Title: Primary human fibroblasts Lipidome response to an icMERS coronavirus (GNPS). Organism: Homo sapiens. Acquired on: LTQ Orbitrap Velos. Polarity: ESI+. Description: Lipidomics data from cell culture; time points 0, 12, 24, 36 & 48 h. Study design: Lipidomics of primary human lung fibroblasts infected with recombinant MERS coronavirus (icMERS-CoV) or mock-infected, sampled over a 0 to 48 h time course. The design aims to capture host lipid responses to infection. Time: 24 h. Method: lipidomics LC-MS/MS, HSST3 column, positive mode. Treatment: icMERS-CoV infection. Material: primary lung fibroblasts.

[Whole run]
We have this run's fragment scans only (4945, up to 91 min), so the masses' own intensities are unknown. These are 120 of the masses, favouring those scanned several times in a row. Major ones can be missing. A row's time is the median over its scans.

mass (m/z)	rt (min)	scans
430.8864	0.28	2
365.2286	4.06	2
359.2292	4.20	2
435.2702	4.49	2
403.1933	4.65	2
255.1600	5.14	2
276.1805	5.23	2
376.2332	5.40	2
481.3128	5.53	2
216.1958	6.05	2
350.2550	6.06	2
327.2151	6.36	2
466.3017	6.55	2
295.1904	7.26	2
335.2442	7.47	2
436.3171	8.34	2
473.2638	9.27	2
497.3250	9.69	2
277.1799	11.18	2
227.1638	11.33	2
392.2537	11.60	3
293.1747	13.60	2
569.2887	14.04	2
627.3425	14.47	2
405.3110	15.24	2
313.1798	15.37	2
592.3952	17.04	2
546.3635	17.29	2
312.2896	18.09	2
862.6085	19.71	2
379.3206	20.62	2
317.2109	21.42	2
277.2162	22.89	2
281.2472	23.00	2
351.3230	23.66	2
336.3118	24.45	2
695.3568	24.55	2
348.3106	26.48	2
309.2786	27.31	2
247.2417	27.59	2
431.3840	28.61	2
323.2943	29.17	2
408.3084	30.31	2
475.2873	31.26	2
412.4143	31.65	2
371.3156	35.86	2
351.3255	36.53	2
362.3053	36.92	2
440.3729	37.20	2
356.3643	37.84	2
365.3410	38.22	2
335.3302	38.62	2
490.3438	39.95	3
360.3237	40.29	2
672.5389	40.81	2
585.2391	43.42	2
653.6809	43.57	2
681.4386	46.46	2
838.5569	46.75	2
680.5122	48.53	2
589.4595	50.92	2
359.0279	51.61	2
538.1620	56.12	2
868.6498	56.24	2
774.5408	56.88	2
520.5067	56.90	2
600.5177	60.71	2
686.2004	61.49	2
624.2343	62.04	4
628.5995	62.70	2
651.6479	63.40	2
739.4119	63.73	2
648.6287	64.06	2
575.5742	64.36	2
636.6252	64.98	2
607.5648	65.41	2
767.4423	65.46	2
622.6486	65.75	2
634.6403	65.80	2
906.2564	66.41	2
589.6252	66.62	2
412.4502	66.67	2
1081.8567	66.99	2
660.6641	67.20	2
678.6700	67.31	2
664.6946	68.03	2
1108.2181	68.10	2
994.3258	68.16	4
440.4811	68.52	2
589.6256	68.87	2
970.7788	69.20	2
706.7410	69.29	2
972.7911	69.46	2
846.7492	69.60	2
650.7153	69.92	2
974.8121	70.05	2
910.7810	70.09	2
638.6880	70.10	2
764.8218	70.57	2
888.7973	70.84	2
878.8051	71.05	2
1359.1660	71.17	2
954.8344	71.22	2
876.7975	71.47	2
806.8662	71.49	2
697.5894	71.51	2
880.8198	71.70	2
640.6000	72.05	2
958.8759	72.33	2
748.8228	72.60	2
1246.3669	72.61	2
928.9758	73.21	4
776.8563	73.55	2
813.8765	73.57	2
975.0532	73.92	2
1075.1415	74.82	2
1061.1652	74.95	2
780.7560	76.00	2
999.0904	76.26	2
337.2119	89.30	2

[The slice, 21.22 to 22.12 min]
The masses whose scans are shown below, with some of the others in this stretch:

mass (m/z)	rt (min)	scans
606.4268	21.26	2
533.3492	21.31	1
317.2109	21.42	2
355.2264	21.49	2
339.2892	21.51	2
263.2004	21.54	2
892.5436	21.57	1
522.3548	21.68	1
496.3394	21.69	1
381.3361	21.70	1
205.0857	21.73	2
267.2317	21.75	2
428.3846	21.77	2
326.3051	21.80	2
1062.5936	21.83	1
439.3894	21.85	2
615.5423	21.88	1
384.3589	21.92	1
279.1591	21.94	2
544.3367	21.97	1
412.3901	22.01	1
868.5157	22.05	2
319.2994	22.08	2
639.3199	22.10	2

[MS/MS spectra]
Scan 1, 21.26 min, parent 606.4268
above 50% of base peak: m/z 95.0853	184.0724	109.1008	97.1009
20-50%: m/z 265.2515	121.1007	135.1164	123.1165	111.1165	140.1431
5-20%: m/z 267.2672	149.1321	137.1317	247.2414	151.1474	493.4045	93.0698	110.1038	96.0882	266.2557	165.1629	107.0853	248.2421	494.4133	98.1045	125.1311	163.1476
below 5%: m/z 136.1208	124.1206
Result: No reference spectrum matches. Candidate ion formulas, none certain: C35H61NO5P+ 0.09. Fragments with one fitting formula: 163.1476 C12H19+, 149.1321 C11H17+, 140.1431 C9H18N+, 135.1164 C10H15+, 125.1311 C9H17+, 123.1165 C9H15+, 121.1007 C9H13+, 111.1165 C8H15+, 109.1008 C8H13+, 107.0853 C8H11+, 97.1009 C7H13+, 95.0853 C7H11+, 93.0698 C7H9+.

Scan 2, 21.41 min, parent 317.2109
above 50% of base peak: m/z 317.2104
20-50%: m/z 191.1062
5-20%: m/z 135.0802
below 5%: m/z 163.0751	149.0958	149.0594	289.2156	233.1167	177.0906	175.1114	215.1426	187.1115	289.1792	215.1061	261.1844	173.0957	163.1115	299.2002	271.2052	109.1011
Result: The ion is C20H29O3+.
Annotated peaks: 109.1011: C8H13+ | 135.0802: C9H11O+ | 149.0594: C9H9O2+ | 149.0958: C10H13O+ | 163.0751: C10H11O2+ | 163.1115: C11H15O+ | 173.0957: C12H13O+ | 175.1114: C12H15O+ | 177.0906: C11H13O2+ | 187.1115: C13H15O+ | 191.1062: C12H15O2+ | 215.1061: C14H15O2+ | 215.1426: C15H19O+ | 233.1167: C14H17O3+ loss of C6H12 | 261.1844: C17H25O2+ loss of C3H4O | 271.2052: C19H27O+ loss of CH2O2 | 289.1792: C18H25O3+ loss of C2H4 | 289.2156: C19H29O2+ loss of CO | 299.2002: C20H27O2+ loss of H2O | 317.2104: precursor

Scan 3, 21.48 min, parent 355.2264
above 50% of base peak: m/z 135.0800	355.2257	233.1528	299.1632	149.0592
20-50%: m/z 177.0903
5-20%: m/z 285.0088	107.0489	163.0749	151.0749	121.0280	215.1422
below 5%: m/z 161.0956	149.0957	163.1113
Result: Likely formula C23H30O3 ([M+H]+, ion C23H31O3+).
Annotated peaks: 107.0489: C7H7O+ | 121.0280: C7H5O2+ | 135.0800: C9H11O+ | 149.0592: C9H9O2+ | 149.0957: C10H13O+ | 151.0749: C9H11O2+ | 161.0956: C11H13O+ | 163.0749: C10H11O2+ | 163.1113: C11H15O+ | 177.0903: C11H13O2+ | 215.1422: C15H19O+ | 233.1528: C15H21O2+ | 299.1632: C19H23O3+ loss of C4H8 | 355.2257: precursor

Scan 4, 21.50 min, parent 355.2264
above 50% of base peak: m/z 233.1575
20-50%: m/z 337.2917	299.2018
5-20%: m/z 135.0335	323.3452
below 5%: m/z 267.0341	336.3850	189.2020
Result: The ion is C23H31O3+. This scan alone may not settle the call. Some main peaks are unassigned, so the spectrum may be mixed.

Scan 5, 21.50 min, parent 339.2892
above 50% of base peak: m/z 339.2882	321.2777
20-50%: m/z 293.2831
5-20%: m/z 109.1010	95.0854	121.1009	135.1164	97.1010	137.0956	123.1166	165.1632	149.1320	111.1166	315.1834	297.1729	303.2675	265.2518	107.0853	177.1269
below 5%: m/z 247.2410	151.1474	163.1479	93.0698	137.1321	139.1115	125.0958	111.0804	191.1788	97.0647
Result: Likely formula C21H38O3 ([M+H]+, ion C21H39O3+).
Annotated peaks: 93.0698: C7H9+ | 95.0854: C7H11+ | 97.0647: C6H9O+ | 97.1010: C7H13+ | 107.0853: C8H11+ | 109.1010: C8H13+ | 111.0804: C7H11O+ | 111.1166: C8H15+ | 121.1009: C9H13+ | 123.1166: C9H15+ | 125.0958: C8H13O+ | 135.1164: C10H15+ | 137.0956: C9H13O+ | 137.1321: C10H17+ | 139.1115: C9H15O+ | 149.1320: C11H17+ | 151.1474: C11H19+ | 163.1479: C12H19+ | 165.1632: C12H21+ | 177.1269: C12H17O+ | 191.1788: C14H23+ | 247.2410: C18H31+ loss of C3H8O3 | 265.2518: C18H33O+ loss of C3H6O2 | 293.2831: C20H37O+ loss of CH2O2 | 303.2675: C21H35O+ loss of 2 H2O | 321.2777: C21H37O2+ loss of H2O | 339.2882: precursor

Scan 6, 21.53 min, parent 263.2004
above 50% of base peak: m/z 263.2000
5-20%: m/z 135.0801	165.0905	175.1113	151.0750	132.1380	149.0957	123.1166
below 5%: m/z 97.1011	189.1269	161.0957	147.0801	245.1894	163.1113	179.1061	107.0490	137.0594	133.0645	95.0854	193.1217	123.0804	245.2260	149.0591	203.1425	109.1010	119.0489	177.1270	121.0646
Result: The ion is C17H27O2+.
Annotated peaks: 95.0854: C7H11+ | 97.1011: C7H13+ | 107.0490: C7H7O+ | 109.1010: C8H13+ | 119.0489: C8H7O+ | 121.0646: C8H9O+ | 123.0804: C8H11O+ | 123.1166: C9H15+ | 133.0645: C9H9O+ | 135.0801: C9H11O+ | 137.0594: C8H9O2+ | 147.0801: C10H11O+ | 149.0591: C9H9O2+ | 149.0957: C10H13O+ | 151.0750: C9H11O2+ | 161.0957: C11H13O+ | 163.1113: C11H15O+ | 165.0905: C10H13O2+ loss of C7H14 | 175.1113: C12H15O+ loss of C5H12O | 177.1270: C12H17O+ loss of C5H10O | 179.1061: C11H15O2+ loss of C6H12 | 189.1269: C13H17O+ loss of C4H10O | 193.1217: C12H17O2+ loss of C5H10 | 203.1425: C14H19O+ loss of C3H8O | 245.1894: C17H25O+ loss of H2O | 263.2000: precursor

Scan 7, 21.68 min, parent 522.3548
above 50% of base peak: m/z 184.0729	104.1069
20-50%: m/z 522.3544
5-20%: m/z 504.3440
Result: Level 3: LPC 18:1 | C26H52NO7P | [M+H]+.
Annotated peaks: 104.1069: C5H14NO+ | 184.0729: C5H15NO4P+ | 504.3440: C26H51NO6P+ loss of H2O | 522.3544: precursor

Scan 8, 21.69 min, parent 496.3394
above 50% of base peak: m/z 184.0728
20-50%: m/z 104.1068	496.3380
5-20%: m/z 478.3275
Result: lysophosphatidylcholine; LPC 16:0; C24H50NO7P; [M+H]+.
Annotated peaks: 104.1068: C5H14NO+ | 184.0728: C5H15NO4P+ | 478.3275: C24H49NO6P+ loss of H2O | 496.3380: precursor

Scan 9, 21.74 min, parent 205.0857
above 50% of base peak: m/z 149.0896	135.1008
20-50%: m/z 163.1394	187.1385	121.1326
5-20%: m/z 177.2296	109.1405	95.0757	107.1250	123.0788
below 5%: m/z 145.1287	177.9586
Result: The ion is C12H13O3+. This scan alone may not settle the call. Some main peaks are unassigned, so the spectrum may be mixed.

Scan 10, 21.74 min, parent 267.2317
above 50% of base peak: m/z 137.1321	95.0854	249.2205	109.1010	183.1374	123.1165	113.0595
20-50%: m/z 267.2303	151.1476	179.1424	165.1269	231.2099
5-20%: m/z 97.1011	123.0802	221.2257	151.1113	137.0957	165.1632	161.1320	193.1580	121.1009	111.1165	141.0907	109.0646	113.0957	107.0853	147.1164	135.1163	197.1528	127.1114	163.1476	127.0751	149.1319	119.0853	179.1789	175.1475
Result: Likely formula C17H30O2 ([M+H]+, ion C17H31O2+).
Annotated peaks: 95.0854: C7H11+ | 97.1011: C7H13+ | 107.0853: C8H11+ | 109.0646: C7H9O+ | 109.1010: C8H13+ | 111.1165: C8H15+ | 113.0595: C6H9O2+ | 113.0957: C7H13O+ | 119.0853: C9H11+ | 121.1009: C9H13+ | 123.0802: C8H11O+ | 123.1165: C9H15+ | 127.0751: C7H11O2+ | 127.1114: C8H15O+ | 135.1163: C10H15+ | 137.0957: C9H13O+ | 137.1321: C10H17+ | 141.0907: C8H13O2+ | 149.1319: C11H17+ | 151.1113: C10H15O+ | 151.1476: C11H19+ | 163.1476: C12H19+ | 165.1269: C11H17O+ | 165.1632: C12H21+ | 179.1424: C12H19O+ loss of C5H12O | 179.1789: C13H23+ loss of C4H8O2 | 183.1374: C11H19O2+ loss of C6H12 | 193.1580: C13H21O+ loss of C4H10O | 197.1528: C12H21O2+ loss of C5H10 | 221.2257: C16H29+ loss of CH2O2 | 231.2099: C17H27+ loss of 2 H2O | 249.2205: C17H29O+ loss of H2O | 267.2303: precursor
Candidates for C17H30O2 [M+H]+, with the chance of each: 4-dodecyl-2-methyl-2H-furan-5-one, CCCCCCCCCCCCC1=CC(C)OC1=O, p=0.11 | Capensifuranone, CCCC(C)CC(C)CC(C)C1OC(=O)C(C)=C1C, p=0.07 | 2-heptyl-4-hexyl-2H-furan-5-one, CCCCCCCC1C=C(CCCCCC)C(=O)O1, p=0.06 | not listed, p=0.76

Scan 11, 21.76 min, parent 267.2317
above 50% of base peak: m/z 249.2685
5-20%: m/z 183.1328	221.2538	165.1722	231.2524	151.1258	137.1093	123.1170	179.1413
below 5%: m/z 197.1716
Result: The ion is C17H31O2+. This scan alone may not settle the call. Some main peaks are unassigned, so the spectrum may be mixed.

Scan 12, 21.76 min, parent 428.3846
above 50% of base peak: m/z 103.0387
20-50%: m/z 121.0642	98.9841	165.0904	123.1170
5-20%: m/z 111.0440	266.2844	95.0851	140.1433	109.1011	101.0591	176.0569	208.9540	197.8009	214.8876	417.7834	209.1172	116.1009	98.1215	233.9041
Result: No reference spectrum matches. Candidate ion formulas, none certain: C24H50N3O3+ 0.09. Fragments with one fitting formula: 140.1433 C9H18N+, 123.1170 C9H15+, 109.1011 C8H13+, 103.0387 C4H7O3+, 95.0851 C7H11+.

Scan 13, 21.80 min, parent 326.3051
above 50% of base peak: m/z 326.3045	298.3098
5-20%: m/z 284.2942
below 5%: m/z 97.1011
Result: The ion is C20H40NO2+.
Annotated peaks: 97.1011: C7H13+ | 284.2942: C18H38NO+ loss of C2H2O | 298.3098: C19H40NO+ loss of CO | 326.3045: precursor

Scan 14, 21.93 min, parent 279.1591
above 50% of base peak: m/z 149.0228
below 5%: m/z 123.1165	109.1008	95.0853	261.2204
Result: Level 3: C16H22O4 | [M+H]+ | Dibutyl phthalate or isomer | CCCCOC(=O)c1ccccc1C(=O)OCCCC. Compound class: Benzenoids / Benzene and substituted derivatives.
Annotated peaks: 95.0853: C7H11+ | 109.1008: C8H13+ | 123.1165: C9H15+ | 149.0228: C8H5O3+

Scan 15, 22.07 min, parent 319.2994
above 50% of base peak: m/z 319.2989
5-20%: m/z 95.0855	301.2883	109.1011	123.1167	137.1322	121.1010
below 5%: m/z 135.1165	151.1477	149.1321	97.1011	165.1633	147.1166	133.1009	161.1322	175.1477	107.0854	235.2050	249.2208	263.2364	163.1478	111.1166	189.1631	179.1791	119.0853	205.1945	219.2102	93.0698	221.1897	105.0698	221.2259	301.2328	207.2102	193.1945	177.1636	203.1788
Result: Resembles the [M+H-H2O]+ spectrum of FA 18:2 (m/z 263.2369); the precursor differs by +C4H8. Ion formula C22H39O+. Probably C4H8 more (longer chain); the site is not known.
Annotated peaks: 93.0698: C7H9+ | 95.0855: C7H11+ | 97.1011: C7H13+ | 105.0698: C8H9+ | 107.0854: C8H11+ | 109.1011: C8H13+ | 111.1166: C8H15+ | 119.0853: C9H11+ | 121.1010: C9H13+ | 123.1167: C9H15+ | 133.1009: C10H13+ | 135.1165: C10H15+ | 137.1322: C10H17+ | 147.1166: C11H15+ | 149.1321: C11H17+ | 151.1477: C11H19+ | 161.1322: C12H17+ | 163.1478: C12H19+ | 165.1633: C12H21+ | 175.1477: C13H19+ | 177.1636: C13H21+ | 179.1791: C13H23+ | 189.1631: C14H21+ | 193.1945: C14H25+ | 203.1788: C15H23+ | 205.1945: C15H25+ | 207.2102: C15H27+ | 219.2102: C16H27+ | 221.2259: C16H29+ loss of C6H10O | 235.2050: C16H27O+ loss of C6H12 | 263.2364: C18H31O+ loss of C4H8 | 301.2883: C22H37+ loss of H2O | 319.2989: precursor

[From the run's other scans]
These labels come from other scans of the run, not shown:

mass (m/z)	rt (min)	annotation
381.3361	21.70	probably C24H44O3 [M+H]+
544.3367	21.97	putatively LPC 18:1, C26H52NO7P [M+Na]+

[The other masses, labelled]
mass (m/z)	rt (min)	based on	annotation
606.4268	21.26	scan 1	unlabelled
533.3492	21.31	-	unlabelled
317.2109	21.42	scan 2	C20H29O3+
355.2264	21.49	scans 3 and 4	probably C23H30O3 [M+H]+
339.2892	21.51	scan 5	probably C21H38O3 [M+H]+
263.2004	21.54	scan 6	C17H27O2+
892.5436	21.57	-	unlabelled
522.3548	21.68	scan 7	LPC 18:1, C26H52NO7P [M+H]+
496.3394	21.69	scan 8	LPC 16:0, C24H50NO7P [M+H]+
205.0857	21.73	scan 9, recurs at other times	probably C12H13O3+ (the spectrum may be mixed) (perhaps background, or a peak's tail)
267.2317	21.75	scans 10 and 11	probably C17H30O2 [M+H]+
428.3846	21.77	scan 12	unlabelled
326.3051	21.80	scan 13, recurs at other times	C20H40NO2+ (perhaps background, or a peak's tail)
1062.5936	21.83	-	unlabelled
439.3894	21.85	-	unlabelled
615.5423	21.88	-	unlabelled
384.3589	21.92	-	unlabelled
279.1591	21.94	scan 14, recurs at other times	tentatively Dibutyl phthalate or an isomer, C16H22O4 [M+H]+, usually a lab contaminant (perhaps background, or a peak's tail)
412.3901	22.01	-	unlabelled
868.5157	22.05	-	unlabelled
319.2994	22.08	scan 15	C22H39O+
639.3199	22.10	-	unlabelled